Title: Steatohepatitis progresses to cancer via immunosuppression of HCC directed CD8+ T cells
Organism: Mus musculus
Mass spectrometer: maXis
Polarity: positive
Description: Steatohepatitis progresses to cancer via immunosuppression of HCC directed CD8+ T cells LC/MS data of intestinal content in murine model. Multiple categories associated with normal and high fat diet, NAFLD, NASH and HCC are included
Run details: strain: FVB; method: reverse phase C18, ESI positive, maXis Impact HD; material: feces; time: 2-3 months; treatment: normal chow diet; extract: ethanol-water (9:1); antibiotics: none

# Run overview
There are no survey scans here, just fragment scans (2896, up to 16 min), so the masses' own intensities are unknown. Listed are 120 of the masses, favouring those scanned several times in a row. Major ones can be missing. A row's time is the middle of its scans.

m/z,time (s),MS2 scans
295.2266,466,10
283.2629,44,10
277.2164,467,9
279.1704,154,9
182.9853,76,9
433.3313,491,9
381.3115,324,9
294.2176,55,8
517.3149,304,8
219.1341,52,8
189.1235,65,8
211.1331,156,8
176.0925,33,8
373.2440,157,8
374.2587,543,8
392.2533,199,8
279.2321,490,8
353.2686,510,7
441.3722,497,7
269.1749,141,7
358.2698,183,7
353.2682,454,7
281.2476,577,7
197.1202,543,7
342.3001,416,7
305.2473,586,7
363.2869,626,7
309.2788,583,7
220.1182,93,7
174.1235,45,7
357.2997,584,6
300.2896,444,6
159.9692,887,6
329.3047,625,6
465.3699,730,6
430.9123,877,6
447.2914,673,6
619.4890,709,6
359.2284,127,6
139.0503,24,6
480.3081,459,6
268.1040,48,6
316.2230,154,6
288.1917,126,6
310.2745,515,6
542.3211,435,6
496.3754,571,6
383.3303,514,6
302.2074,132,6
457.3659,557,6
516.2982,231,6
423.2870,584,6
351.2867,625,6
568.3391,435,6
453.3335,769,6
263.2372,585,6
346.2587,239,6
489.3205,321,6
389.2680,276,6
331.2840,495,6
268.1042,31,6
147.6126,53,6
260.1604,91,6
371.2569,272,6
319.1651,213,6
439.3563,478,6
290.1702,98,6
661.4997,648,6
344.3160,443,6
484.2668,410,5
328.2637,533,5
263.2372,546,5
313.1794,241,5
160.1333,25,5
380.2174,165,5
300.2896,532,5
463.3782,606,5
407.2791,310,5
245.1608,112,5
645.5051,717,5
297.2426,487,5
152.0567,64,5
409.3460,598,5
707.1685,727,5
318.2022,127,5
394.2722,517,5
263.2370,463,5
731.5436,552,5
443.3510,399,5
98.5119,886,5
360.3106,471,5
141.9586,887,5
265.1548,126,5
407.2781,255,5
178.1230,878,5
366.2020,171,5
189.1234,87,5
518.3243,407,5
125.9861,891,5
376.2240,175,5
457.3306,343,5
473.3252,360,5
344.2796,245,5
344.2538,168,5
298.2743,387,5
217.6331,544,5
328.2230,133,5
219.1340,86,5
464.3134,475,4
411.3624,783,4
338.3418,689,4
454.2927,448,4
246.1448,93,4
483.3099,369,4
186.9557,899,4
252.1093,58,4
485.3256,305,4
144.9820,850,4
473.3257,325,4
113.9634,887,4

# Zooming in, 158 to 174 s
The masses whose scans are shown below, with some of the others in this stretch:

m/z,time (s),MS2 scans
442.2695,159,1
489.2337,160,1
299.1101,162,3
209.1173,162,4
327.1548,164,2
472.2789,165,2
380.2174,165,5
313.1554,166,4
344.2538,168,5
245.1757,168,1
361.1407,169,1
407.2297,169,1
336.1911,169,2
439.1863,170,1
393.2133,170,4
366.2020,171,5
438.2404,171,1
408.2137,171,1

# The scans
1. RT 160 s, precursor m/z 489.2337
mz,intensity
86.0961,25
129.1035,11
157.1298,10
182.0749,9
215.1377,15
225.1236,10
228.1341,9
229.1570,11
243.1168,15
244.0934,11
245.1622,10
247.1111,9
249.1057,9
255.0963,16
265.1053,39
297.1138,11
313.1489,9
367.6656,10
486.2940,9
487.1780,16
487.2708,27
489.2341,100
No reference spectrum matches. No formula scored well. Small ions: 86.0961 C5H12N+. Often a marker: 86.0961 (leucine or isoleucine immonium); isomers are possible.

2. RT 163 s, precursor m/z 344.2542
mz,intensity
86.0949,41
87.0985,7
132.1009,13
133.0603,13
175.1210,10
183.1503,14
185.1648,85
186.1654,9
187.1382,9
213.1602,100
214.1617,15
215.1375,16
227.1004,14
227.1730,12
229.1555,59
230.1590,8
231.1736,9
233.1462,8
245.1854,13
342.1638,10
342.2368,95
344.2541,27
Ion C17H34N3O4+, likely [M+H]+ of C17H33N3O4; structure open.
Fragment ions:
- 344.2541: C17H34N3O4+ precursor
- 245.1854: C12H25N2O3+
- 231.1736: C16H23O+
- 229.1555: C11H21N2O3+
- 213.1602: C11H21N2O2+
- 185.1648: C10H21N2O+
- 133.0603: C4H9N2O3+
- 132.1009: C6H14NO2+

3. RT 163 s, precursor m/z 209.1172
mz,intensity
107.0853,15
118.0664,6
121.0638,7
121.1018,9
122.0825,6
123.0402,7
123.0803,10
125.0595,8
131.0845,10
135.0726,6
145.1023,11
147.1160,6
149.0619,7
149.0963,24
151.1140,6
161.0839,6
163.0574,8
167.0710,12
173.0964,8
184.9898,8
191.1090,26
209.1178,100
The ion is C12H17O3+.

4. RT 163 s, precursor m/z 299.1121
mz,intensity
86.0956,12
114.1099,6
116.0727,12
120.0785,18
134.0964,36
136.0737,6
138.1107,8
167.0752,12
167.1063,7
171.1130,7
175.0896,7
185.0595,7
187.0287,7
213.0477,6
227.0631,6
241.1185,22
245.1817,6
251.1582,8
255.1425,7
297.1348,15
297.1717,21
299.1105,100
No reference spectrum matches. No formula scored well. Small ions: 134.0964 C9H12N+, 86.0956 C5H12N+. Often a marker: 86.0956 (leucine or isoleucine immonium); isomers are possible.

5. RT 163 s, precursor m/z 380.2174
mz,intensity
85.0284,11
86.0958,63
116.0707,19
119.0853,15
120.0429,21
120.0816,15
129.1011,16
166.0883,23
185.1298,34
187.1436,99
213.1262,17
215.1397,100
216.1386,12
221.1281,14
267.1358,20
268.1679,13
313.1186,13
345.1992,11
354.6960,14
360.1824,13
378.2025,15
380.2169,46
Tentative composition C19H30N3O5+.
Fragment ions:
- 380.2169: C19H30N3O5+ precursor
- 268.1679: C15H24O4+•
- 267.1358: C16H17N3O+•
- 221.1281: C12H17N2O2+
- 216.1386: C14H18NO+
- 215.1397: C10H19N2O3+
- 187.1436: C9H19N2O2+
- 120.0816: C8H10N+
- 119.0853: C9H11+
- 116.0707: C5H10NO2+
- 86.0958: C5H12N+
- 85.0284: C4H5O2+
Candidates for C19H29N3O5 [M+H]+, with the chance of each:
- Thr-Ile-Phe, CCC(C)C(NC(=O)C(N)C(C)O)C(=O)NC(Cc1ccccc1)C(=O)O (0.15)
- Thr-Leu-Phe, CC(C)CC(NC(=O)C(N)C(C)O)C(=O)NC(Cc1ccccc1)C(=O)O (0.10)
- Leu-Thr-Phe, CC(C)CC(N)C(=O)NC(C(=O)NC(Cc1ccccc1)C(=O)O)C(C)O (0.07)
- not listed (0.68)

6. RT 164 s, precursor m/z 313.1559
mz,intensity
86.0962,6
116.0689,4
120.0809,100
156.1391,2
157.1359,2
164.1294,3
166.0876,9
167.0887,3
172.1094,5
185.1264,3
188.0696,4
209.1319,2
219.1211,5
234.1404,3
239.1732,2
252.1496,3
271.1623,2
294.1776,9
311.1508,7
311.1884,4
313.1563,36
Ion C18H21N2O3+, likely [M+H]+ of C18H20N2O3; structure open. Class: Carboxylic acids and derivatives. This scan alone may not settle the call.
Fragment ions:
- 313.1563: C18H21N2O3+ precursor
- 120.0809: C8H10N+
- 86.0962: C5H12N+
Candidates for C18H20N2O3 [M+H]+, with the chance of each:
- Phe-Phe, NC(Cc1ccccc1)C(=O)NC(Cc1ccccc1)C(=O)O (0.32)
- not listed (0.68)

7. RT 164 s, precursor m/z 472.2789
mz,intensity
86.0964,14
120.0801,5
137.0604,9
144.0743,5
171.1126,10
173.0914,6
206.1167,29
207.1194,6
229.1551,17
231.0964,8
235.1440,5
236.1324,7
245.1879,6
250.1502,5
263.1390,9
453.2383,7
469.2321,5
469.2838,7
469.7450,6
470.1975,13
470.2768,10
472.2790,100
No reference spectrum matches. No formula scored well. Small ions: 173.0914 C7H13N2O3+, 137.0604 C8H9O2+, 120.0801 C8H10N+, 86.0964 C5H12N+. Often a marker: 120.0801 (phenylalanine immonium), 86.0964 (leucine or isoleucine immonium); isomers are possible.

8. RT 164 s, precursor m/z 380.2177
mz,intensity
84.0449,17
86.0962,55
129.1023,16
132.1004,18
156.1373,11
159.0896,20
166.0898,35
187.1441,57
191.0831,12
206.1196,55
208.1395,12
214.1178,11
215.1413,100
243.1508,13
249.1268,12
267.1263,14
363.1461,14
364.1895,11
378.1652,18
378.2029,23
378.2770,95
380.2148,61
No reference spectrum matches. No formula scored well. Small ions: 86.0962 C5H12N+, 84.0449 C4H6NO+. Often a marker: 86.0962 (leucine or isoleucine immonium), 84.0449 (glutamate or glutamine fragment); isomers are possible.

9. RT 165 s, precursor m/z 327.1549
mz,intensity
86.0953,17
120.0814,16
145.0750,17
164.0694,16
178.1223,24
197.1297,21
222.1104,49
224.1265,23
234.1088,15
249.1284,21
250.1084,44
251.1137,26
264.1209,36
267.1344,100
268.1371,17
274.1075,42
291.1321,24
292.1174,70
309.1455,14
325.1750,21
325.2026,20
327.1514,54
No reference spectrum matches. Tentative formulas, best first: C15H23N2O6+ 0.83. Top candidate: [M+H]+ of C15H22N2O6. Assuming C15H23N2O6+: peaks explained: 309.1455 C15H21N2O5+, 292.1174 C15H18NO5+, 291.1321 C15H19N2O4+, 274.1075 C15H16NO4+, 267.1344 C13H19N2O4+, 250.1084 C13H16NO4+, 178.1223 C11H16NO+, 145.0750 C9H9N2+, 120.0814 C8H10N+. Neutral losses: H2O to 309.1455, H2O + NH3 to 292.1174, C2H4O2 to 267.1344.

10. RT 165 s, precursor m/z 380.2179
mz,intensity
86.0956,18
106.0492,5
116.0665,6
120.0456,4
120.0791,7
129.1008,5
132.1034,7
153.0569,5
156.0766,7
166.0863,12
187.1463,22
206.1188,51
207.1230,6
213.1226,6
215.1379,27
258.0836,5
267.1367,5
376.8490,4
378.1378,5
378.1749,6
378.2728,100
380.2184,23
Tentative composition C19H30N3O5+.

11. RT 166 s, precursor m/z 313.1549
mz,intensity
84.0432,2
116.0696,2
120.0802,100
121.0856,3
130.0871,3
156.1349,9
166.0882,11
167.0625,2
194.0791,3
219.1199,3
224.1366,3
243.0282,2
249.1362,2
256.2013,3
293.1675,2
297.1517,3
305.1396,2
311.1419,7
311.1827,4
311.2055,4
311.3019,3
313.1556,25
[M+H]+ of C18H20N2O3; a weak lead is Phe-Phe, NC(Cc1ccccc1)C(=O)NC(Cc1ccccc1)C(=O)O or something close to it. Class: Carboxylic acids and derivatives.
Fragment ions:
- 313.1556: C18H21N2O3+ precursor
- 120.0802: C8H10N+

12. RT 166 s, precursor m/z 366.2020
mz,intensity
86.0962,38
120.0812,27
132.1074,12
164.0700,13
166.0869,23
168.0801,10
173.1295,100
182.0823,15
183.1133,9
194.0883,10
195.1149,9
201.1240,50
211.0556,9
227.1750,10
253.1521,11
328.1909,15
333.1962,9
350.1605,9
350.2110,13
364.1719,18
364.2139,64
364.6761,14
Tentative composition C18H28N3O5+.

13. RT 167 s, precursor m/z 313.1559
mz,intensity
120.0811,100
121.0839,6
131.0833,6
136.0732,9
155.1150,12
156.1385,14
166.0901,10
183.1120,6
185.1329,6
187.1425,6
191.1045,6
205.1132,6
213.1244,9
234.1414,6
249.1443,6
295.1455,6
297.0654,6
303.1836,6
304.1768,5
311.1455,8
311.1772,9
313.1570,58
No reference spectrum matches. Tentative formulas, best first: C18H21N2O3+ 0.27. Small ions: 156.1385 C9H18NO+, 120.0811 C8H10N+. Often a marker: 120.0811 (phenylalanine immonium); isomers are possible.

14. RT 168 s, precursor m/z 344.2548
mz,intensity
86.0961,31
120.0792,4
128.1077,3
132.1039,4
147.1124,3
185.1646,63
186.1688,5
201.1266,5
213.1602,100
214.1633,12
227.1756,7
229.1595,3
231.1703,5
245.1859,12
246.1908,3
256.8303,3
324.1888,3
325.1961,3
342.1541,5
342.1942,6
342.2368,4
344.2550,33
[M+H]+ of C17H33N3O4; a weak lead is Ile-Val-Leu, CCC(C)C(N)C(=O)NC(C(=O)NC(CC(C)C)C(=O)O)C(C)C or something close to it. Class: Polypeptides.
Fragment ions:
- 344.2550: C17H34N3O4+ precursor
- 245.1859: C12H25N2O3+
- 231.1703: C11H23N2O3+
- 227.1756: C12H23N2O2+
- 213.1602: C11H21N2O2+
- 201.1266: C14H17O+
- 185.1646: C10H21N2O+
- 86.0961: C5H12N+

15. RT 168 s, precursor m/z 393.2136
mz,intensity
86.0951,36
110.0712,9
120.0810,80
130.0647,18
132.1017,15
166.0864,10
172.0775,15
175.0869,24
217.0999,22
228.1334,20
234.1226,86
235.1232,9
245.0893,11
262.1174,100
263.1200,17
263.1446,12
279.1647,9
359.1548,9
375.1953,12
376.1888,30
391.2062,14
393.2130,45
Ion C19H29N4O5+, likely [M+H]+ of C19H28N4O5; structure open.
Fragment ions:
- 376.1888: C19H26N3O5+
- 279.1647: C10H23N4O5+
- 262.1174: C13H16N3O3+
- 245.0893: C8H13N4O5+
- 234.1226: C12H16N3O2+
- 228.1334: C10H18N3O3+
- 217.0999: C17H13+
- 175.0869: C10H11N2O+
- 166.0864: C9H12NO2+
- 132.1017: C6H14NO2+
- 130.0647: C9H8N+
- 120.0810: C8H10N+
- 110.0712: C5H8N3+
Candidates for C19H28N4O5 [M+H]+, with the chance of each:
- Asn-Phe-Leu, CC(C)CC(NC(=O)C(Cc1ccccc1)NC(=O)C(N)CC(N)=O)C(=O)O (0.19)
- Asn-Phe-Ile, CCC(C)C(NC(=O)C(Cc1ccccc1)NC(=O)C(N)CC(N)=O)C(=O)O (0.03)
- not listed (0.78)

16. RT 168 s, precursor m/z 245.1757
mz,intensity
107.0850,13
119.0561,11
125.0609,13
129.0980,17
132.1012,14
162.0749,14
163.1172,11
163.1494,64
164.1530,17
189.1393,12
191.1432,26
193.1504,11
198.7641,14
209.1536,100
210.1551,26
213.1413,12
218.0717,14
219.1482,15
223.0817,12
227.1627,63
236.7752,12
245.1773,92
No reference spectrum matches. No formula scored well. Neutral losses: 2 H2O to 209.1536, 3 H2O to 191.1432.

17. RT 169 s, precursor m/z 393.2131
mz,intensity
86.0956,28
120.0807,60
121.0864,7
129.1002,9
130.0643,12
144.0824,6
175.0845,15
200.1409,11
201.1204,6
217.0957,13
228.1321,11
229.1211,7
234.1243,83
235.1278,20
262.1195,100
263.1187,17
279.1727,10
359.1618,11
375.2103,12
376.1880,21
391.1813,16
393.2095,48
Ion C19H29N4O5+, likely [M+H]+ of C19H28N4O5; structure open. Class: Polypeptides.
Fragment ions:
- 393.2095: C19H29N4O5+ precursor
- 376.1880: C19H26N3O5+
- 263.1187: C17H15N2O+
- 262.1195: C13H16N3O3+
- 234.1243: C12H16N3O2+
- 130.0643: C9H8N+
- 120.0807: C8H10N+
- 86.0956: C5H12N+
Candidates for C19H28N4O5 [M+H]+, with the chance of each:
- Asn-Phe-Leu, CC(C)CC(NC(=O)C(Cc1ccccc1)NC(=O)C(N)CC(N)=O)C(=O)O (0.19)
- Asn-Phe-Ile, CCC(C)C(NC(=O)C(Cc1ccccc1)NC(=O)C(N)CC(N)=O)C(=O)O (0.03)
- not listed (0.78)

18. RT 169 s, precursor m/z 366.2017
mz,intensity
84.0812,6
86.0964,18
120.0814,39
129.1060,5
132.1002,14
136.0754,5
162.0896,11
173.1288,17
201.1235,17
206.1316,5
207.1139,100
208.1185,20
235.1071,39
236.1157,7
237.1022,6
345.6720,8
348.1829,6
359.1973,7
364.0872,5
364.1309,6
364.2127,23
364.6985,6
Ion C18H28N3O5+, likely [M+H]+ of C18H27N3O5; structure open.
Fragment ions:
- 237.1022: C15H13N2O+
- 235.1071: C12H15N2O3+
- 207.1139: C11H15N2O2+
- 201.1235: C9H17N2O3+
- 173.1288: C8H17N2O2+
- 136.0754: C8H10NO+
- 120.0814: C8H10N+
- 86.0964: C5H12N+
- 84.0812: C5H10N+
Candidates for C18H27N3O5 [M+H]+, with the chance of each:
- Ser-Phe-Ile, CCC(C)C(NC(=O)C(Cc1ccccc1)NC(=O)C(N)CO)C(=O)O (0.17)
- not listed (0.83)

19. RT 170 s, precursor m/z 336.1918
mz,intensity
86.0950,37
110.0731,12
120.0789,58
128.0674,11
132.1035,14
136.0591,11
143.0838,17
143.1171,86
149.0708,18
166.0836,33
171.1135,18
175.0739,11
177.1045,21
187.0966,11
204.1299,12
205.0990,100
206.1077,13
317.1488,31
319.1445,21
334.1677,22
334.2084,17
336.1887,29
Tentative composition C17H26N3O4+.

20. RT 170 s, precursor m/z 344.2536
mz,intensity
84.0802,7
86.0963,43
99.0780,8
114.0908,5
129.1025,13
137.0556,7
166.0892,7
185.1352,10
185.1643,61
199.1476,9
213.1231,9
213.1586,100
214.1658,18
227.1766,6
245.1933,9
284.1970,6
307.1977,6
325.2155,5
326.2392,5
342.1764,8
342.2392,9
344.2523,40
Ion C17H34N3O4+, likely [M+H]+ of C17H33N3O4; structure open. Class: Polypeptides.
Fragment ions:
- 344.2523: C17H34N3O4+ precursor
- 284.1970: C14H26N3O3+
- 227.1766: C12H23N2O2+
- 213.1586: C11H21N2O2+
- 213.1231: C10H17N2O3+
- 199.1476: C15H19+
- 185.1643: C10H21N2O+
- 137.0556: C3H9N2O4+
- 129.1025: C6H13N2O+
- 114.0908: C6H12NO+
- 86.0963: C5H12N+
- 84.0802: C5H10N+

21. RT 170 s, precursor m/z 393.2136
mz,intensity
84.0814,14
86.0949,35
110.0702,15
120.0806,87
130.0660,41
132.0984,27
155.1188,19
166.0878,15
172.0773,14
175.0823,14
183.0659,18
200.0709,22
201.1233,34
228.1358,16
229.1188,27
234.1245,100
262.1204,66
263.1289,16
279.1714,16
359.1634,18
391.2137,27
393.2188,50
Tentative composition C19H29N4O5+.
Fragment ions:
- 279.1714: C15H23N2O3+
- 234.1245: C12H16N3O2+
- 229.1188: C10H17N2O4+
- 201.1233: C9H17N2O3+
- 200.0709: C12H10NO2+
- 175.0823: C5H11N4O3+
- 155.1188: C8H15N2O+
- 130.0660: C9H8N+
- 120.0806: C8H10N+
- 84.0814: C5H10N+
Candidates for C19H28N4O5 [M+H]+, with the chance of each:
- CC(C)CC(NC(=O)C(Cc1ccccc1)NC(=O)CNC(=O)CN)C(=O)O (0.14)
- Asn-Phe-Leu, CC(C)CC(NC(=O)C(Cc1ccccc1)NC(=O)C(N)CC(N)=O)C(=O)O (0.06)
- Asn-Phe-Ile, CCC(C)C(NC(=O)C(Cc1ccccc1)NC(=O)C(N)CC(N)=O)C(=O)O (0.05)
- Phe-Asn-Ile, CCC(C)C(NC(=O)C(CC(N)=O)NC(=O)C(N)Cc1ccccc1)C(=O)O (0.04)
- not listed (0.71)

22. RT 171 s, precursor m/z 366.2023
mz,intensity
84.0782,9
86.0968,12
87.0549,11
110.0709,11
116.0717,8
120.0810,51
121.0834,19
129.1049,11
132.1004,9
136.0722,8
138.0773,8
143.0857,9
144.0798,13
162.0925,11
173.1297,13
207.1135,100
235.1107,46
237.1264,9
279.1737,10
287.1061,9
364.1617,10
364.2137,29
Ion C18H28N3O5+, likely [M+H]+ of C18H27N3O5; structure open.
Fragment ions:
- 237.1264: C17H17O+
- 235.1107: C17H15O+
- 207.1135: C11H15N2O2+
- 144.0798: C10H10N+
- 143.0857: C11H11+
- 136.0722: C3H10N3O3+
- 120.0810: C8H10N+
- 110.0709: C5H8N3+
- 87.0549: C3H7N2O+
- 86.0968: C5H12N+
Candidates for C18H27N3O5 [M+H]+, with the chance of each:
- Ser-Phe-Leu, CC(C)CC(NC(=O)C(Cc1ccccc1)NC(=O)C(N)CO)C(=O)O (0.15)
- Tyr-Ala-Leu, CC(C)CC(NC(=O)C(C)NC(=O)C(N)Cc1ccc(O)cc1)C(=O)O (0.11)
- Ser-Phe-Ile, CCC(C)C(NC(=O)C(Cc1ccccc1)NC(=O)C(N)CO)C(=O)O (0.08)
- Ala-Tyr-Leu, CC(C)CC(NC(=O)C(Cc1ccc(O)cc1)NC(=O)C(C)N)C(=O)O (0.06)
- Phe-Ser-Leu, CC(C)CC(NC(=O)C(CO)NC(=O)C(N)Cc1ccccc1)C(=O)O (0.05)
- not listed (0.55)

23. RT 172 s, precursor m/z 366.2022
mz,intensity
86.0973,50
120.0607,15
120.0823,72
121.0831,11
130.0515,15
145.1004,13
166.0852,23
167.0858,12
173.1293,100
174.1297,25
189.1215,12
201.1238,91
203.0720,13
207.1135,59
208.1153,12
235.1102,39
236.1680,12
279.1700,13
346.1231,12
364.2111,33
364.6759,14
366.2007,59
Ion C18H28N3O5+, likely [M+H]+ of C18H27N3O5; structure open.
Fragment ions:
- 366.2007: C18H28N3O5+ precursor
- 279.1700: C15H23N2O3+
- 235.1102: C15H13N3+•
- 207.1135: C11H15N2O2+
- 203.0720: C15H9N+•
- 201.1238: C9H17N2O3+
- 173.1293: C8H17N2O2+
- 167.0858: C13H11+
- 145.1004: C11H13+
- 86.0973: C5H12N+
Candidates for C18H27N3O5 [M+H]+, with the chance of each:
- Leu-Ser-Phe, CC(C)CC(N)C(=O)NC(CO)C(=O)NC(Cc1ccccc1)C(=O)O (0.10)
- Ser-Leu-Phe, CC(C)CC(NC(=O)C(N)CO)C(=O)NC(Cc1ccccc1)C(=O)O (0.10)
- Ser-Ile-Phe, CCC(C)C(NC(=O)C(N)CO)C(=O)NC(Cc1ccccc1)C(=O)O (0.09)
- CC(C)CC(NC(=O)C(O)CN)C(=O)NC(Cc1ccccc1)C(=O)O (0.05)
- Ser-Phe-Leu, CC(C)CC(NC(=O)C(Cc1ccccc1)NC(=O)C(N)CO)C(=O)O (0.04)
- not listed (0.62)

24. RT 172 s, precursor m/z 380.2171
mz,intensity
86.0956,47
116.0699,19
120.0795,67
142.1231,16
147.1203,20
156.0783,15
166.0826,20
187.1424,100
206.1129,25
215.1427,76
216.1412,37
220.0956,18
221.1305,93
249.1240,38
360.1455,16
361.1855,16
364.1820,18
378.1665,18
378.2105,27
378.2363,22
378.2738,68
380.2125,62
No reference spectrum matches. No formula scored well. Small ions: 142.1231 C8H16NO+, 116.0699 C5H10NO2+, 86.0956 C5H12N+. Often a marker: 86.0956 (leucine or isoleucine immonium); isomers are possible.

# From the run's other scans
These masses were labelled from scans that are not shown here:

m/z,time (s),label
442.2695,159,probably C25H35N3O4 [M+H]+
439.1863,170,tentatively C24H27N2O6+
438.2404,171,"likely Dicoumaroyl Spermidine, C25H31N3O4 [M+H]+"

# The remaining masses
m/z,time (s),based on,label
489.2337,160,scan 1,no label
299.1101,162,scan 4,no label
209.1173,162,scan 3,probably C12H17O3+
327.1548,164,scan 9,no label
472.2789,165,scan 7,no label
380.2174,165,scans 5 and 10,tentatively C19H30N3O5+
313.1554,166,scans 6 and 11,"tentatively Phe-Phe or an isomer, C18H20N2O3 [M+H]+"
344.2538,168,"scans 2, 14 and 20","tentatively Ile-Val-Leu or an isomer, C17H33N3O4 [M+H]+"
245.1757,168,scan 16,no label
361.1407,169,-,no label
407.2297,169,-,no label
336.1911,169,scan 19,tentatively C17H26N3O4+
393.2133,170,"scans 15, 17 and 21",probably C19H28N4O5 [M+H]+
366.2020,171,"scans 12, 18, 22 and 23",probably C18H27N3O5 [M+H]+
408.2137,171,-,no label